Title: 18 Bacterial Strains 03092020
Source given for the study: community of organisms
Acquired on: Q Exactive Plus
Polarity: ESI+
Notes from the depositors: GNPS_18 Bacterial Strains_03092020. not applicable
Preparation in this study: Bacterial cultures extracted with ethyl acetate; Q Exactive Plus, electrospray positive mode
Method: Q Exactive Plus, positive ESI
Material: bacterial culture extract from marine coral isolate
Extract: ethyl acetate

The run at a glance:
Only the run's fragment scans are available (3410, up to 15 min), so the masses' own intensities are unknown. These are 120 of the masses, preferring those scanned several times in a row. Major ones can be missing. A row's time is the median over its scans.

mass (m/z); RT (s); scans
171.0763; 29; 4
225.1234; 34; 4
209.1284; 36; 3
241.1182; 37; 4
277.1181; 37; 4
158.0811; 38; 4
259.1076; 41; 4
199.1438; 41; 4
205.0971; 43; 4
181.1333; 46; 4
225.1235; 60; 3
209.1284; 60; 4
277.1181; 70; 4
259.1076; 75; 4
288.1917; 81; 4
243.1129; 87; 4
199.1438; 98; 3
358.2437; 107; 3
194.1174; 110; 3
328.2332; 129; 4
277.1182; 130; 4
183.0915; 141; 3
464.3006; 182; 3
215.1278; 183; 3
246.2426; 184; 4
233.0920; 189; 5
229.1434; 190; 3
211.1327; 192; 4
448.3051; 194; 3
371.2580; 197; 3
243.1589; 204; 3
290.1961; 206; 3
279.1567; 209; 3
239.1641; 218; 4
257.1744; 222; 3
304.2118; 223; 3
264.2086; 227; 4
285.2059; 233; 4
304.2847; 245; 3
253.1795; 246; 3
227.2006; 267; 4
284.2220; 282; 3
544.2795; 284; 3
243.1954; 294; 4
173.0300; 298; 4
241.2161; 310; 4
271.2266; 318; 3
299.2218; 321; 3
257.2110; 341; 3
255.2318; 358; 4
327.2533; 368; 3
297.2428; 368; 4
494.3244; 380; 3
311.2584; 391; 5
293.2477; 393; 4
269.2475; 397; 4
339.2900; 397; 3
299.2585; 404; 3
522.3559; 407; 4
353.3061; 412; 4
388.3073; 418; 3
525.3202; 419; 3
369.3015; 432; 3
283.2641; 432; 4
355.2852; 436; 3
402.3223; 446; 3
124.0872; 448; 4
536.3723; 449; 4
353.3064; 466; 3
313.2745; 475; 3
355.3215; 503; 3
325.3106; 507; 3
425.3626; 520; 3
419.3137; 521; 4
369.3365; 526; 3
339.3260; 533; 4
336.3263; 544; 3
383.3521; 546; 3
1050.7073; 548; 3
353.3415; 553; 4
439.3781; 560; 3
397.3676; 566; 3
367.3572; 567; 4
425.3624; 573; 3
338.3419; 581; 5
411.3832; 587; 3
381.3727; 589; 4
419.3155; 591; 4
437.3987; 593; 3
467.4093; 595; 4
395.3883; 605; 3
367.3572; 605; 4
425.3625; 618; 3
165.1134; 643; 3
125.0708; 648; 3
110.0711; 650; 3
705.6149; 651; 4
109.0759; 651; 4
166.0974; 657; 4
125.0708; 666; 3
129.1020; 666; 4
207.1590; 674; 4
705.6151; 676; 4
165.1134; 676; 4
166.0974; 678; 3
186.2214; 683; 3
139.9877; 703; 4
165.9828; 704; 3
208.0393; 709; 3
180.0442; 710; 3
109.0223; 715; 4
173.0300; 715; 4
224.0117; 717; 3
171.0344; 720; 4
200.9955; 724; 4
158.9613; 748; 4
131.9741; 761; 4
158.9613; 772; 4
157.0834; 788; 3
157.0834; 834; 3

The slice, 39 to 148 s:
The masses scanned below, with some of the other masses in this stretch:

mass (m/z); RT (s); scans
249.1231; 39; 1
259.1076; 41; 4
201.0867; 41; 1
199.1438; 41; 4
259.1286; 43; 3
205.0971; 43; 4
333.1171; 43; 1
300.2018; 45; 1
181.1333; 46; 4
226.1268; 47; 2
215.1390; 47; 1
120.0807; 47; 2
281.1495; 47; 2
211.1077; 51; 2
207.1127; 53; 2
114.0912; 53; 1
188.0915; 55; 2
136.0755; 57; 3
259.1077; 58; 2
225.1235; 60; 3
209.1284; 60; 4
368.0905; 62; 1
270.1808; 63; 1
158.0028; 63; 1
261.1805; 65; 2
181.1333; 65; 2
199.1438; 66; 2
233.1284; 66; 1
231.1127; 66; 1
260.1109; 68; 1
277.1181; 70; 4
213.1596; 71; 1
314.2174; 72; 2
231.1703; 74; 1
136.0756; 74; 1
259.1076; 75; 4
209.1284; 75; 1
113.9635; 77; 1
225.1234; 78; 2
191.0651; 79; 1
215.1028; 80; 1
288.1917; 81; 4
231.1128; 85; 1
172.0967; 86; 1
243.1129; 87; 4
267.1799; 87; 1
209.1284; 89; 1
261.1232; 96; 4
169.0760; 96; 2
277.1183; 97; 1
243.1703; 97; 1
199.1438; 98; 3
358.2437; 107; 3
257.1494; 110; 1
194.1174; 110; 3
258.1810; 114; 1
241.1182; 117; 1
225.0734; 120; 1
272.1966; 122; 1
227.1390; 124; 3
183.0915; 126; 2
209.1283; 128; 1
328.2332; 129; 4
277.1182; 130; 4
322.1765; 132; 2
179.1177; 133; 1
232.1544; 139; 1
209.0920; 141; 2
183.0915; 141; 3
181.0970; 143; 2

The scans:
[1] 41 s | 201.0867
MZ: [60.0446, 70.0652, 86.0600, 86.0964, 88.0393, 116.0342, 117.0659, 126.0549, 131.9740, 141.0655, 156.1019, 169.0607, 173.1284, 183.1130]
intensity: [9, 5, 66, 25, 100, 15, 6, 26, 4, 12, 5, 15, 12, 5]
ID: Composition C8H13N2O4+; not identified further. Class: Carboxylic acids and derivatives.
Annotated peaks: 60.0446 C2H6NO+ (C6H7NO3 lost); 70.0652 C4H8N+ (C4H5NO4 lost); 86.0600 C4H8NO+ (C4H5NO3 lost); 86.0964 C5H12N+ (C3HNO4 lost); 88.0393 C3H6NO2+ (C5H7NO2 lost); 116.0342 C4H6NO3+ (C4H7NO lost); 117.0659 C4H9N2O2+ (C4H4O2 lost); 126.0549 C6H8NO2+ (C2H5NO2 lost); 141.0655 C6H9N2O2+ (C2H4O2 lost); 169.0607 C7H9N2O3+ (CH4O lost)

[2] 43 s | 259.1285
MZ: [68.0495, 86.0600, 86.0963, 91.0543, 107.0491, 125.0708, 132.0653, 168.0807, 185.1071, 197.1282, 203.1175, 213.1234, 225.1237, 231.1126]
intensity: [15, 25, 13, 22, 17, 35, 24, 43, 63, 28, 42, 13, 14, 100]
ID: Composition C11H19N2O5+; not identified further. Another ion of the same compound would help confirm this.

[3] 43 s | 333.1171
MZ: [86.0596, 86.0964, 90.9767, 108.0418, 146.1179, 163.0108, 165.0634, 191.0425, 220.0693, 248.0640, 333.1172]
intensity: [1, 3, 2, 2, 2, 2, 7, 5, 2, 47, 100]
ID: Best ion formula, uncertain: C13H18N4NaO5+. Another ion of the same compound would help confirm this.
Annotated peaks: 86.0964 C5H12N+; 108.0418 C4H7NNaO+; 165.0634 C6H10N2NaO2+ (C7H8N2O3 lost); 191.0425 C7H8N2NaO3+ (C6H10N2O2 lost); 220.0693 C8H11N3NaO3+ (C5H7NO2 lost); 248.0640 C9H11N3NaO4+ (C4H7NO lost); 333.1172 C13H18N4NaO5+ (precursor)

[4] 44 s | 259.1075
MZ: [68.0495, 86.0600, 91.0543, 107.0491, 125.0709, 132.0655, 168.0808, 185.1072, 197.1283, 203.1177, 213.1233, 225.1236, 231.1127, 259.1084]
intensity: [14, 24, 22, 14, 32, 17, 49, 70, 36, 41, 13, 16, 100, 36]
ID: Composition C14H15N2O3+; not identified further.
Annotated peaks: 68.0495 C4H6N+ (C10H9NO3 lost); 86.0600 C4H8NO+ (C10H7NO2 lost); 91.0543 C7H7+ (C7H8N2O3 lost); 107.0491 C7H7O+ (C7H8N2O2 lost); 125.0709 C6H9N2O+ (C8H6O2 lost); 132.0655 C5H10NO3+ (C9H5N lost); 168.0808 C12H10N+ (C2H5NO3 lost); 185.1072 C12H13N2+ (C2H2O3 lost); 203.1177 C12H15N2O+ (C2O2 lost); 231.1127 C13H15N2O2+ (CO lost); 259.1084 C14H15N2O3+ (precursor)

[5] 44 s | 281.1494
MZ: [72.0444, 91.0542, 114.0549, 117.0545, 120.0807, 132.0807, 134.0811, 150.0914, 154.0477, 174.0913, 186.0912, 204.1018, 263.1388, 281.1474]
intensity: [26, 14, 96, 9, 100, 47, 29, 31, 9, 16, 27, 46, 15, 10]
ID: Best ion formula, uncertain: C14H21N2O4+.
Annotated peaks: 72.0444 C3H6NO+; 91.0542 C7H7+ (C7H14N2O4 lost); 114.0549 C5H8NO2+ (C9H13NO2 lost); 117.0545 C5H9O3+ (C9H12N2O lost); 120.0807 C8H10N+ (C6H11NO4 lost); 132.0807 C9H10N+ (C5H11NO4 lost); 134.0811 C5H12NO3+ (C9H9NO lost); 150.0914 C9H12NO+ (C5H9NO3 lost); 174.0913 C11H12NO+ (C3H9NO3 lost); 186.0912 C12H12NO+; 204.1018 C12H14NO2+ (C2H7NO2 lost); 263.1388 C14H19N2O3+ (H2O lost); 281.1474 C14H21N2O4+ (precursor)

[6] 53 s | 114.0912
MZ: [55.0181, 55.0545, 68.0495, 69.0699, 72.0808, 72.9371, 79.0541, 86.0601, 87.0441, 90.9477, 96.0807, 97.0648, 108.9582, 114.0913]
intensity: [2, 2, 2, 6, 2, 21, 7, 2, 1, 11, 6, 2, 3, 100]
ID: Likely formula C6H11NO ([M+H]+, ion C6H12NO+).

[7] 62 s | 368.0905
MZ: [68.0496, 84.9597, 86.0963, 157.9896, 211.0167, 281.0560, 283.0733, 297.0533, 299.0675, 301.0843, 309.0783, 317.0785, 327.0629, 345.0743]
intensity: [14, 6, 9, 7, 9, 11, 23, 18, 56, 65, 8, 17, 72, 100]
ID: Small ions: 86.0963 C5H12N+, 68.0496 C4H6N+.

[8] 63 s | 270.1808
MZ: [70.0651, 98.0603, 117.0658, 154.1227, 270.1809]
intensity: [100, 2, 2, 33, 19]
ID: Ranked ion formulas (unconfirmed): C13H24N3O3+ 0.80. Top candidate: [M+H]+ of C13H23N3O3. If C13H24N3O3+: fragments: 154.1227 C9H16NO+, 70.0651 C4H8N+.

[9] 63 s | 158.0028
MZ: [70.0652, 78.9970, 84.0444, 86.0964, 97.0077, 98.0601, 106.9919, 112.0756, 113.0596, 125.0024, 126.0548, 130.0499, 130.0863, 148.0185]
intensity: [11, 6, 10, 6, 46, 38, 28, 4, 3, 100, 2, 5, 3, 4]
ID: No confident match or formula.

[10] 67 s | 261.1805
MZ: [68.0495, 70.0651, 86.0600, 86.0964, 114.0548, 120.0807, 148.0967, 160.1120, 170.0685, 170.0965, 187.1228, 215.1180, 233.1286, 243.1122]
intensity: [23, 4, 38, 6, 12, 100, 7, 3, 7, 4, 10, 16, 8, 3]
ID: Ranked ion formulas (unconfirmed): C12H25N2O4+ 0.86. Top candidate: [M+H]+ of C12H24N2O4. If C12H25N2O4+: fragments: 148.0967 C6H14NO3+, 120.0807 C8H10N+, 114.0548 C5H8NO2+, 86.0964 C5H12N+, 86.0600 C4H8NO+, 68.0495 C4H6N+.

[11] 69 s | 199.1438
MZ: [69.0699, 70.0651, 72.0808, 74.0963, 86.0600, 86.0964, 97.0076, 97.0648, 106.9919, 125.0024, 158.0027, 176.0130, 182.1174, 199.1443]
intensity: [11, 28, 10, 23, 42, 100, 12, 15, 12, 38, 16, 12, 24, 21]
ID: Best ion formula, uncertain: C10H19N2O2+. Another ion of the same compound would help confirm this.
Annotated peaks: 69.0699 C5H9+ (C5H10N2O2 lost); 70.0651 C4H8N+ (C6H11NO2 lost); 72.0808 C4H10N+ (C6H9NO2 lost); 74.0963 C4H12N+ (C6H7NO2 lost); 86.0600 C4H8NO+ (C6H11NO lost); 86.0964 C5H12N+ (C5H7NO2 lost); 97.0648 C6H9O+ (C4H10N2O lost); 182.1174 C10H16NO2+ (NH3 lost); 199.1443 C10H19N2O2+ (precursor)

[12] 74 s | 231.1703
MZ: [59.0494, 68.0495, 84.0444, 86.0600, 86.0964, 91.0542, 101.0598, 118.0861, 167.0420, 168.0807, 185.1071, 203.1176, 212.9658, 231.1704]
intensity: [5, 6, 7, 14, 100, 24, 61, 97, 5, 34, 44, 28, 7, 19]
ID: Likely formula C11H22N2O3 ([M+H]+, ion C11H23N2O3+). Class: Carboxylic acids and derivatives.
Annotated peaks: 59.0494 C3H7O+ (C8H16N2O2 lost); 68.0495 C4H6N+ (C7H17NO3 lost); 84.0444 C4H6NO+ (C7H17NO2 lost); 86.0600 C4H8NO+ (C7H15NO2 lost); 86.0964 C5H12N+ (C6H11NO3 lost); 91.0542 C7H7+; 101.0598 C5H9O2+ (C6H14N2O lost); 118.0861 C5H12NO2+ (C6H11NO lost); 231.1704 C11H23N2O3+ (precursor)

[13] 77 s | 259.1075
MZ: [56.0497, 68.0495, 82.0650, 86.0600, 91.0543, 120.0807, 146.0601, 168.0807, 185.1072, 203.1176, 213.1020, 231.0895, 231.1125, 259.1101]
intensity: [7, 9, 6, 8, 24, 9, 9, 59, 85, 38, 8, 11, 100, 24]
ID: Likely formula C14H14N2O3 ([M+H]+, ion C14H15N2O3+).
Annotated peaks: 56.0497 C3H6N+; 68.0495 C4H6N+ (C10H9NO3 lost); 82.0650 C5H8N+ (C9H7NO3 lost); 86.0600 C4H8NO+ (C10H7NO2 lost); 91.0543 C7H7+ (C7H8N2O3 lost); 120.0807 C8H10N+ (C6H5NO3 lost); 146.0601 C9H8NO+ (C5H7NO2 lost); 168.0807 C12H10N+ (C2H5NO3 lost); 185.1072 C12H13N2+ (C2H2O3 lost); 203.1176 C12H15N2O+ (C2O2 lost); 213.1020 C13H13N2O+ (CH2O2 lost); 231.0895 C13H13NO3+•; 231.1125 C13H15N2O2+ (CO lost); 259.1101 C14H15N2O3+ (precursor)
Candidates for C14H14N2O3 [M+H]+, with the chance of each: O=C1NC(=Cc2ccccc2)C(=O)N2CC(O)CC12 (in silico) (0.19); O=C1C(=Cc2ccccc2)NC(=O)C2(O)CCCN12 (0.04); not listed (0.77)

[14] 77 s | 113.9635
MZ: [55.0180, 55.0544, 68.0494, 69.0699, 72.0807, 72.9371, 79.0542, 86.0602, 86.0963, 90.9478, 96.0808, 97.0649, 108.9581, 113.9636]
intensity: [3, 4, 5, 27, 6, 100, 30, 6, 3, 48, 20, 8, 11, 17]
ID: Probably not a sample metabolite as such: iron adduct ion, FeC2H4NO+.

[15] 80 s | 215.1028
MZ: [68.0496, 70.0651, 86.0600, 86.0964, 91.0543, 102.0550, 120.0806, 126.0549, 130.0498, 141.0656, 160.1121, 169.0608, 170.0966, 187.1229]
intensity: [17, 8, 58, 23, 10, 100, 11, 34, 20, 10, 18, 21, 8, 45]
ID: Likely formula C9H14N2O4 ([M+H]+, ion C9H15N2O4+). Class: Carboxylic acids and derivatives.
Annotated peaks: 68.0496 C4H6N+ (C5H9NO4 lost); 70.0651 C4H8N+ (C5H7NO4 lost); 86.0600 C4H8NO+ (C5H7NO3 lost); 86.0964 C5H12N+ (C4H3NO4 lost); 91.0543 C7H7+ (C2H8N2O4 lost); 102.0550 C4H8NO2+ (C5H7NO2 lost); 120.0806 C8H10N+ (CH5NO4 lost); 126.0549 C6H8NO2+ (C3H7NO2 lost); 130.0498 C5H8NO3+ (C4H7NO lost); 141.0656 C6H9N2O2+ (C3H6O2 lost); 169.0608 C7H9N2O3+ (C2H6O lost)

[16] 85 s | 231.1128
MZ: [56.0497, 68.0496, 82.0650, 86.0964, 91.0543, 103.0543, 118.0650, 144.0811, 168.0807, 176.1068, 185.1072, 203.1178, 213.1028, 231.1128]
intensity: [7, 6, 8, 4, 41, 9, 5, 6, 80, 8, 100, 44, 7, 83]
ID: Composition C13H15N2O2+; not identified further.
Annotated peaks: 56.0497 C3H6N+ (C10H9NO2 lost); 68.0496 C4H6N+ (C9H9NO2 lost); 82.0650 C5H8N+ (C8H7NO2 lost); 91.0543 C7H7+ (C6H8N2O2 lost); 103.0543 C8H7+ (C5H8N2O2 lost); 118.0650 C8H8N+ (C5H7NO2 lost); 144.0811 C10H10N+ (C3H5NO2 lost); 168.0807 C12H10N+ (CH5NO2 lost); 176.1068 C11H14NO+ (C2HNO lost); 185.1072 C12H13N2+ (CH2O2 lost); 203.1178 C12H15N2O+ (CO lost); 213.1028 C13H13N2O+ (H2O lost); 231.1128 C13H15N2O2+ (precursor)

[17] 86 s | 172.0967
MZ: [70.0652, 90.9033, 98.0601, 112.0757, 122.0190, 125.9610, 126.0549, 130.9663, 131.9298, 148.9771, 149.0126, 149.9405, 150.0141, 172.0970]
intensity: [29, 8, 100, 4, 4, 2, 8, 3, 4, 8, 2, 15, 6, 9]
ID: Likely formula C8H13NO3 ([M+H]+, ion C8H14NO3+). Class: Carboxylic acids and derivatives.
Annotated peaks: 70.0652 C4H8N+ (C4H6O3 lost); 98.0601 C5H8NO+ (C3H6O2 lost); 112.0757 C6H10NO+ (C2H4O2 lost); 126.0549 C6H8NO2+ (C2H6O lost); 172.0970 C8H14NO3+ (precursor)

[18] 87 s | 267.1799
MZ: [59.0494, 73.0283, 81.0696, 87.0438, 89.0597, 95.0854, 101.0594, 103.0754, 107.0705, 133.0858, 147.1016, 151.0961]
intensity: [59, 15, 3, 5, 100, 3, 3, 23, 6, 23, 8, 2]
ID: Likely formula C12H26O6 ([M+H]+, ion C12H27O6+). Class: Organooxygen compounds.
Annotated peaks: 59.0494 C3H7O+; 73.0283 C3H5O2+; 87.0438 C4H7O2+; 89.0597 C4H9O2+ (C8H18O4 lost); 103.0754 C5H11O2+ (C7H16O4 lost); 107.0705 C4H11O3+ (C8H16O3 lost); 133.0858 C6H13O3+ (C6H14O3 lost); 147.1016 C7H15O3+ (C5H12O3 lost)
Candidates for C12H26O6 [M+H]+, with the chance of each: CC(O)COCCOCCOCCOCC(C)O (0.08); CC(CO)OCCOCCOCCOC(C)CO (0.05); OCCCOCCOCCOCCOCCCO (0.05); CC(CO)OCC(C)OCCOCCOCCO (in silico) (0.04); CC(O)COC(C)COCCOCCOCCO (in silico) (0.03); not listed (0.75)

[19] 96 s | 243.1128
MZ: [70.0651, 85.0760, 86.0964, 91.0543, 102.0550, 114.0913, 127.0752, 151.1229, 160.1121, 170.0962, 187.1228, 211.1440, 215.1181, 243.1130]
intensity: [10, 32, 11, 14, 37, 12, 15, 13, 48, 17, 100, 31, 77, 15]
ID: Composition C14H15N2O2+; not identified further.
Annotated peaks: 70.0651 C4H8N+ (C10H7NO2 lost); 85.0760 C4H9N2+ (C10H6O2 lost); 91.0543 C7H7+ (C7H8N2O2 lost); 102.0550 C4H8NO2+ (C10H7N lost); 127.0752 C7H11O2+ (C7H4N2 lost); 160.1121 C11H14N+ (C3HNO2 lost); 170.0962 C12H12N+ (C2H3NO2 lost); 187.1228 C12H15N2+ (C2O2 lost); 215.1181 C13H15N2O+ (CO lost); 243.1130 C14H15N2O2+ (precursor)
Candidates, with the chance of each: cyclo(6,7-en-Pro-Phe), O=C1NC(Cc2ccccc2)C(=O)N2CCC=C12 as [M+H]+ (0.35); 3S-hydroxylcyclo(S-Pro-S-Phe), O=C1NC(Cc2ccccc2)C(=O)N2C(O)CCC12 as [M+H-H2O]+ (0.04); not listed (0.61)

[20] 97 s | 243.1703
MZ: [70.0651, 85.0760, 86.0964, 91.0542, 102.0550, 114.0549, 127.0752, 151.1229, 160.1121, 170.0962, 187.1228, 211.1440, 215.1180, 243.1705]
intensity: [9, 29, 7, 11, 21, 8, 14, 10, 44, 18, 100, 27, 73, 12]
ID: Best ion formula, uncertain: C12H23N2O3+.

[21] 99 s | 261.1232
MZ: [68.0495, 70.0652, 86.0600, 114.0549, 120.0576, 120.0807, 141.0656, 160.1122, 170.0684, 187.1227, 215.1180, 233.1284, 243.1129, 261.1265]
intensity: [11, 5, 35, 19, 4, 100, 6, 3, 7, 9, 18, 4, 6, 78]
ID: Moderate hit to cyclo(-L-Phe-D-6-Hyp), O=C1C(Cc2ccccc2)NC(=O)C2(O)CCCN12; C14H16N2O3 as [M+H]+. The formula is firmer than the structure. The spectrum does not separate it from cyclo(Phe-4-Hyp) (O=C1NC(Cc2ccccc2)C(=O)N2CC(O)CC12). Belongs to Organic acids and derivatives > Carboxylic acids and derivatives.
Annotated peaks: 68.0495 C4H6N+ (C10H11NO3 lost); 70.0652 C4H8N+ (C10H9NO3 lost); 86.0600 C4H8NO+ (C10H9NO2 lost); 114.0549 C5H8NO2+ (C9H9NO lost); 120.0807 C8H10N+ (C6H7NO3 lost); 160.1122 C11H14N+ (C3H3NO3 lost); 187.1227 C12H15N2+ (C2H2O3 lost); 215.1180 C13H15N2O+ (CH2O2 lost); 261.1265 C14H17N2O3+ (precursor)

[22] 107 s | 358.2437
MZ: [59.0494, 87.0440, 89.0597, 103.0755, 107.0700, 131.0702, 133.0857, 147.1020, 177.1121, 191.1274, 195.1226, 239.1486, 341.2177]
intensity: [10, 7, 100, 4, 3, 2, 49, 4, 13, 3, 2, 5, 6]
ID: Likely formula C15H32O8 ([M+NH4]+, ion C15H36NO8+). Class: Organooxygen compounds.
Annotated peaks: 59.0494 C3H7O+; 87.0440 C4H7O2+; 89.0597 C4H9O2+; 103.0755 C5H11O2+; 133.0857 C6H13O3+; 147.1020 C7H15O3+; 177.1121 C8H17O4+; 239.1486 C10H23O6+ (C5H13NO2 lost); 341.2177 C15H33O8+ (NH3 lost)

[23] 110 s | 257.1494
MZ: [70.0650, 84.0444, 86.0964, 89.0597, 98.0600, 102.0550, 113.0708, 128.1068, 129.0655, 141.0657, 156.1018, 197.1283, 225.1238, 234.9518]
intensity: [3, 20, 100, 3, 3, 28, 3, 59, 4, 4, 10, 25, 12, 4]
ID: Composition C12H21N2O4+; not identified further. Class: Carboxylic acids and derivatives.
Annotated peaks: 84.0444 C4H6NO+ (C8H15NO3 lost); 86.0964 C5H12N+ (C7H9NO4 lost); 102.0550 C4H8NO2+ (C8H13NO2 lost); 128.1068 C7H14NO+ (C5H7NO3 lost); 141.0657 C6H9N2O2+ (C6H12O2 lost); 156.1018 C8H14NO2+ (C4H7NO2 lost); 197.1283 C10H17N2O2+ (C2H4O2 lost); 225.1238 C11H17N2O3+ (CH4O lost)

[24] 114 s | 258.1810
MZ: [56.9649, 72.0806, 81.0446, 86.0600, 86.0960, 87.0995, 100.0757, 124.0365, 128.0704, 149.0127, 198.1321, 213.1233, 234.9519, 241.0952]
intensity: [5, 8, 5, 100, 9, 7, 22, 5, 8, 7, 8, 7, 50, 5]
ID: Small ions: 86.0960 C5H12N+, 86.0600 C4H8NO+, 72.0806 C4H10N+.

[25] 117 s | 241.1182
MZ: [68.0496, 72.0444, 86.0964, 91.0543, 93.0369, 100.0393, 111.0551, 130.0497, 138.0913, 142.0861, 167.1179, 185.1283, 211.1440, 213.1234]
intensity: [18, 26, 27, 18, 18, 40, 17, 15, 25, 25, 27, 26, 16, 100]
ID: Composition C11H17N2O4+; not identified further.
Annotated peaks: 68.0496 C4H6N+ (C7H11NO4 lost); 72.0444 C3H6NO+ (C8H11NO3 lost); 86.0964 C5H12N+ (C6H5NO4 lost); 91.0543 C7H7+ (C4H10N2O4 lost); 100.0393 C4H6NO2+ (C7H11NO2 lost); 111.0551 C5H7N2O+ (C6H10O3 lost); 130.0497 C5H8NO3+ (C6H9NO lost); 138.0913 C8H12NO+ (C3H5NO3 lost); 142.0861 C7H12NO2+ (C4H5NO2 lost); 167.1179 C9H15N2O+ (C2H2O3 lost); 185.1283 C9H17N2O2+ (C2O2 lost); 213.1234 C10H17N2O3+ (CO lost)

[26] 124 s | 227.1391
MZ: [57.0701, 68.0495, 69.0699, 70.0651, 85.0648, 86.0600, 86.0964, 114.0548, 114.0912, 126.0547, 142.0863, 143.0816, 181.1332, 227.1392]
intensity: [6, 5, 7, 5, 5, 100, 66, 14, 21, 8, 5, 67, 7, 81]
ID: Composition C11H19N2O3+; not identified further. Class: Carboxylic acids and derivatives.
Annotated peaks: 57.0701 C4H9+ (C7H10N2O3 lost); 68.0495 C4H6N+ (C7H13NO3 lost); 69.0699 C5H9+ (C6H10N2O3 lost); 70.0651 C4H8N+ (C7H11NO3 lost); 85.0648 C5H9O+ (C6H10N2O2 lost); 86.0600 C4H8NO+ (C7H11NO2 lost); 86.0964 C5H12N+ (C6H7NO3 lost); 114.0548 C5H8NO2+ (C6H11NO lost); 114.0912 C6H12NO+ (C5H7NO2 lost); 126.0547 C6H8NO2+ (C5H11NO lost); 142.0863 C7H12NO2+ (C4H7NO lost); 143.0816 C6H11N2O2+ (C5H8O lost); 181.1332 C10H17N2O+ (CH2O2 lost); 227.1392 C11H19N2O3+ (precursor)

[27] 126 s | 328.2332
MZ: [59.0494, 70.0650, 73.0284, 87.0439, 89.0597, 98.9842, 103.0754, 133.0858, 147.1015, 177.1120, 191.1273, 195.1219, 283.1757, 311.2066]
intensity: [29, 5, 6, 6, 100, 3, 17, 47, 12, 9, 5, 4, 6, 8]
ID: Likely formula C14H30O7 ([M+NH4]+, ion C14H34NO7+). Class: Organooxygen compounds.
Annotated peaks: 59.0494 C3H7O+; 73.0284 C3H5O2+; 87.0439 C4H7O2+; 89.0597 C4H9O2+; 103.0754 C5H11O2+; 133.0858 C6H13O3+; 147.1015 C7H15O3+; 177.1120 C8H17O4+; 195.1219 C8H19O5+ (C6H15NO2 lost); 283.1757 C12H27O7+ (C2H7N lost); 311.2066 C14H31O7+ (NH3 lost)
Candidates for C14H30O7 [M+NH4]+, with the chance of each: OCCCOCCOCCOCCOCCOCCCO (0.10); OCCCOCCCOCCOCCOCCOCCO (in silico) (0.05); CC(O)COC(C)COCCOCCOCCOCCO (in silico) (0.04); not listed (0.81)

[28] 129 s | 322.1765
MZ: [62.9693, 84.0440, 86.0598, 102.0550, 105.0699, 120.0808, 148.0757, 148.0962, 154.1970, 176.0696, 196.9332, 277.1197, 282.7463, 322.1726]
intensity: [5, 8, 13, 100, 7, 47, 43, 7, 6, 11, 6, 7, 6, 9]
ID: Likely formula C16H23N3O4 ([M+H]+, ion C16H24N3O4+). Class: Carboxylic acids and derivatives.
Annotated peaks: 84.0440 C4H6NO+; 86.0598 C4H8NO+; 102.0550 C4H8NO2+; 105.0699 C8H9+; 120.0808 C8H10N+; 148.0757 C9H10NO+ (C7H14N2O3 lost); 148.0962 C6H14NO3+ (C10H10N2O lost); 277.1197 C14H17N2O4+ (C2H7N lost); 322.1726 C16H24N3O4+ (precursor)
Candidates for C16H23N3O4 [M+H]+, with the chance of each: CN(C)C(=O)C(Cc1ccccc1)NC(=O)C1NCC(O)C1O (in silico) (0.15); CCNC(=O)C(Cc1ccccc1)NC(=O)C(N)CCC(=O)O (in silico) (0.03); not listed (0.82)

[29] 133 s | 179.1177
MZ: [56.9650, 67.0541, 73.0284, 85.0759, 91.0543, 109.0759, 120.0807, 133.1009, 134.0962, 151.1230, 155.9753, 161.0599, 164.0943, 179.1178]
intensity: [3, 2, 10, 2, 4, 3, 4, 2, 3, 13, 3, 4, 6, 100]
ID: Best ion formula, uncertain: C10H15N2O+.
Annotated peaks: 67.0541 C5H7+ (C5H8N2O lost); 85.0759 C4H9N2+ (C6H6O lost); 91.0543 C7H7+ (C3H8N2O lost); 109.0759 C6H9N2+ (C4H6O lost); 120.0807 C8H10N+ (C2H5NO lost); 134.0962 C9H12N+ (CH3NO lost); 151.1230 C9H15N2+ (CO lost); 164.0943 C9H12N2O+•; 179.1178 C10H15N2O+ (precursor)

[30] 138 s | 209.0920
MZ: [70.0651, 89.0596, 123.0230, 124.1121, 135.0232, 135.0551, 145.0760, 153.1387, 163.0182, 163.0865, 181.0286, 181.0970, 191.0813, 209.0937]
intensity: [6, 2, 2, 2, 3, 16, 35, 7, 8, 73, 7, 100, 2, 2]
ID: Likely formula C10H12N2O3 ([M+H]+, ion C10H13N2O3+).
Annotated peaks: 70.0651 C4H8N+ (C6H5NO3 lost); 135.0551 C7H7N2O+ (C3H6O2 lost); 145.0760 C9H9N2+ (CH2O2 + H2O lost); 163.0865 C9H11N2O+ (CH2O2 lost); 181.0970 C9H13N2O2+ (CO lost); 209.0937 C10H13N2O3+ (precursor)
Candidates for C10H12N2O3 [M+H]+, with the chance of each: 6-(3-hydroxypyrrolidin-1-yl)pyridine-2-carboxylic acid, O=C(O)c1cccc(N2CCC(O)C2)n1 (0.26); not listed (0.74)

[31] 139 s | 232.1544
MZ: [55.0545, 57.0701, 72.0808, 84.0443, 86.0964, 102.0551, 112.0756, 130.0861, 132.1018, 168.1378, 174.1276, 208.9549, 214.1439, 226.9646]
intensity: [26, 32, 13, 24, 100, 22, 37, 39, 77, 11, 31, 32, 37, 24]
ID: Composition C11H22NO4+; not identified further. Class: Carboxylic acids and derivatives.
Annotated peaks: 55.0545 C4H7+ (C7H15NO4 lost); 57.0701 C4H9+ (C7H13NO4 lost); 72.0808 C4H10N+ (C7H12O4 lost); 84.0443 C4H6NO+ (C7H16O3 lost); 86.0964 C5H12N+ (C6H10O4 lost); 102.0551 C4H8NO2+ (C7H14O2 lost); 112.0756 C6H10NO+ (C5H12O3 lost); 130.0861 C6H12NO2+ (C5H10O2 lost); 132.1018 C6H14NO2+ (C5H8O2 lost); 168.1378 C10H18NO+ (CH2O2 + H2O lost); 214.1439 C11H20NO3+ (H2O lost)

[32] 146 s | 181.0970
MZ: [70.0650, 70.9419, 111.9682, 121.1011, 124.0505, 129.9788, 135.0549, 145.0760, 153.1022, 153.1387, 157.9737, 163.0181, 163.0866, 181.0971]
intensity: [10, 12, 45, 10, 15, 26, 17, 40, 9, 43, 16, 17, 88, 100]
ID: Composition C9H13N2O2+; not identified further. Possibly formed in the source.

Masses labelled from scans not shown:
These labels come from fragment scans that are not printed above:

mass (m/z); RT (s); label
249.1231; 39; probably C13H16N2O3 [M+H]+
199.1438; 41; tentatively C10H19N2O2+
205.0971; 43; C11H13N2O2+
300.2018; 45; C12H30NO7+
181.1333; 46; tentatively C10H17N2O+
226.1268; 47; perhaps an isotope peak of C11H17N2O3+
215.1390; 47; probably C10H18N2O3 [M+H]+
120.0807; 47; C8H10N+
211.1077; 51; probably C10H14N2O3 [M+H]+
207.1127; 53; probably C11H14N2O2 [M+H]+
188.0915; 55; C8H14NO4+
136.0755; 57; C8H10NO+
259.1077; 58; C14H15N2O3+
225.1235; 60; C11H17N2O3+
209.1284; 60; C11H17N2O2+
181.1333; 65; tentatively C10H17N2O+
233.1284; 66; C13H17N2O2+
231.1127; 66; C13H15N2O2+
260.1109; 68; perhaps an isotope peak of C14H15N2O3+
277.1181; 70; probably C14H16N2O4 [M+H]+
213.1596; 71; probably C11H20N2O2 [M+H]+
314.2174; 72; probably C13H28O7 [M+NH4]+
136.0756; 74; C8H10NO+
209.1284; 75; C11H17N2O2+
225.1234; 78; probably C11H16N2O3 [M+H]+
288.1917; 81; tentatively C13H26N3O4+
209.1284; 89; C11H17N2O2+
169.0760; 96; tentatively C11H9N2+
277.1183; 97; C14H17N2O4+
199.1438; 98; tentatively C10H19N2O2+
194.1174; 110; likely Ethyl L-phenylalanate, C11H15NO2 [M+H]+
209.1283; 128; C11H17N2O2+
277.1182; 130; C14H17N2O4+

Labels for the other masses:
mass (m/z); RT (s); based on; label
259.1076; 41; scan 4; C14H15N2O3+
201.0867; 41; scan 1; C8H13N2O4+
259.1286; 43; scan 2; probably C11H19N2O5+
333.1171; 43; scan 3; tentatively C13H18N4NaO5+
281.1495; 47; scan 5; tentatively C14H21N2O4+
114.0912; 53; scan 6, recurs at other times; probably C6H11NO [M+H]+ (perhaps background, or a peak's tail)
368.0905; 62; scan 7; unlabelled
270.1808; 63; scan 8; unlabelled
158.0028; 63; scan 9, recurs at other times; unlabelled (perhaps background, or a peak's tail)
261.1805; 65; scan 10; unlabelled
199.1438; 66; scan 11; tentatively C10H19N2O2+
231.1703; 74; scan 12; probably C11H22N2O3 [M+H]+
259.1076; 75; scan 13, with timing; probably [M+H-H2O]+ of the molecule that gives 277.1181 (C14H16N2O4)
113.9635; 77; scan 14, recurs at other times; probably an iron adduct ion (perhaps background, or a peak's tail)
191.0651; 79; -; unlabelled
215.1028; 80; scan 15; probably C9H14N2O4 [M+H]+
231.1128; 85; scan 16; C13H15N2O2+
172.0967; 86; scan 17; probably C8H13NO3 [M+H]+
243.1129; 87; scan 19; C14H15N2O2+
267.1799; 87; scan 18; probably C12H26O6 [M+H]+
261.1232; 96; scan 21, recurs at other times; tentatively cyclo(-L-Phe-D-6-Hyp) or an isomer, C14H16N2O3 [M+H]+ (perhaps background, or a peak's tail)
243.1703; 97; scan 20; tentatively C12H23N2O3+
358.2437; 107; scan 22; probably C15H32O8 [M+NH4]+
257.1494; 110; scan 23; C12H21N2O4+
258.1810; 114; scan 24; unlabelled
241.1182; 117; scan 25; C11H17N2O4+
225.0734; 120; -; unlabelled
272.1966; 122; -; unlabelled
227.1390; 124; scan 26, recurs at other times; C11H19N2O3+ (perhaps background, or a peak's tail)
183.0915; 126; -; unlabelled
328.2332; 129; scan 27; probably C14H30O7 [M+NH4]+
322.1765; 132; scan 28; probably C16H23N3O4 [M+H]+
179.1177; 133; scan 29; tentatively C10H15N2O+
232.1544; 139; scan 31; C11H22NO4+
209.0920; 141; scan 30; probably C10H12N2O3 [M+H]+
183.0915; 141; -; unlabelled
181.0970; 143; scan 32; probably C9H13N2O2+

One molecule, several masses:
- At 70 s, 2 masses probably come from one molecule, C14H16N2O4: 277.1181 [M+H]+ and 259.1076 [M+H-H2O]+.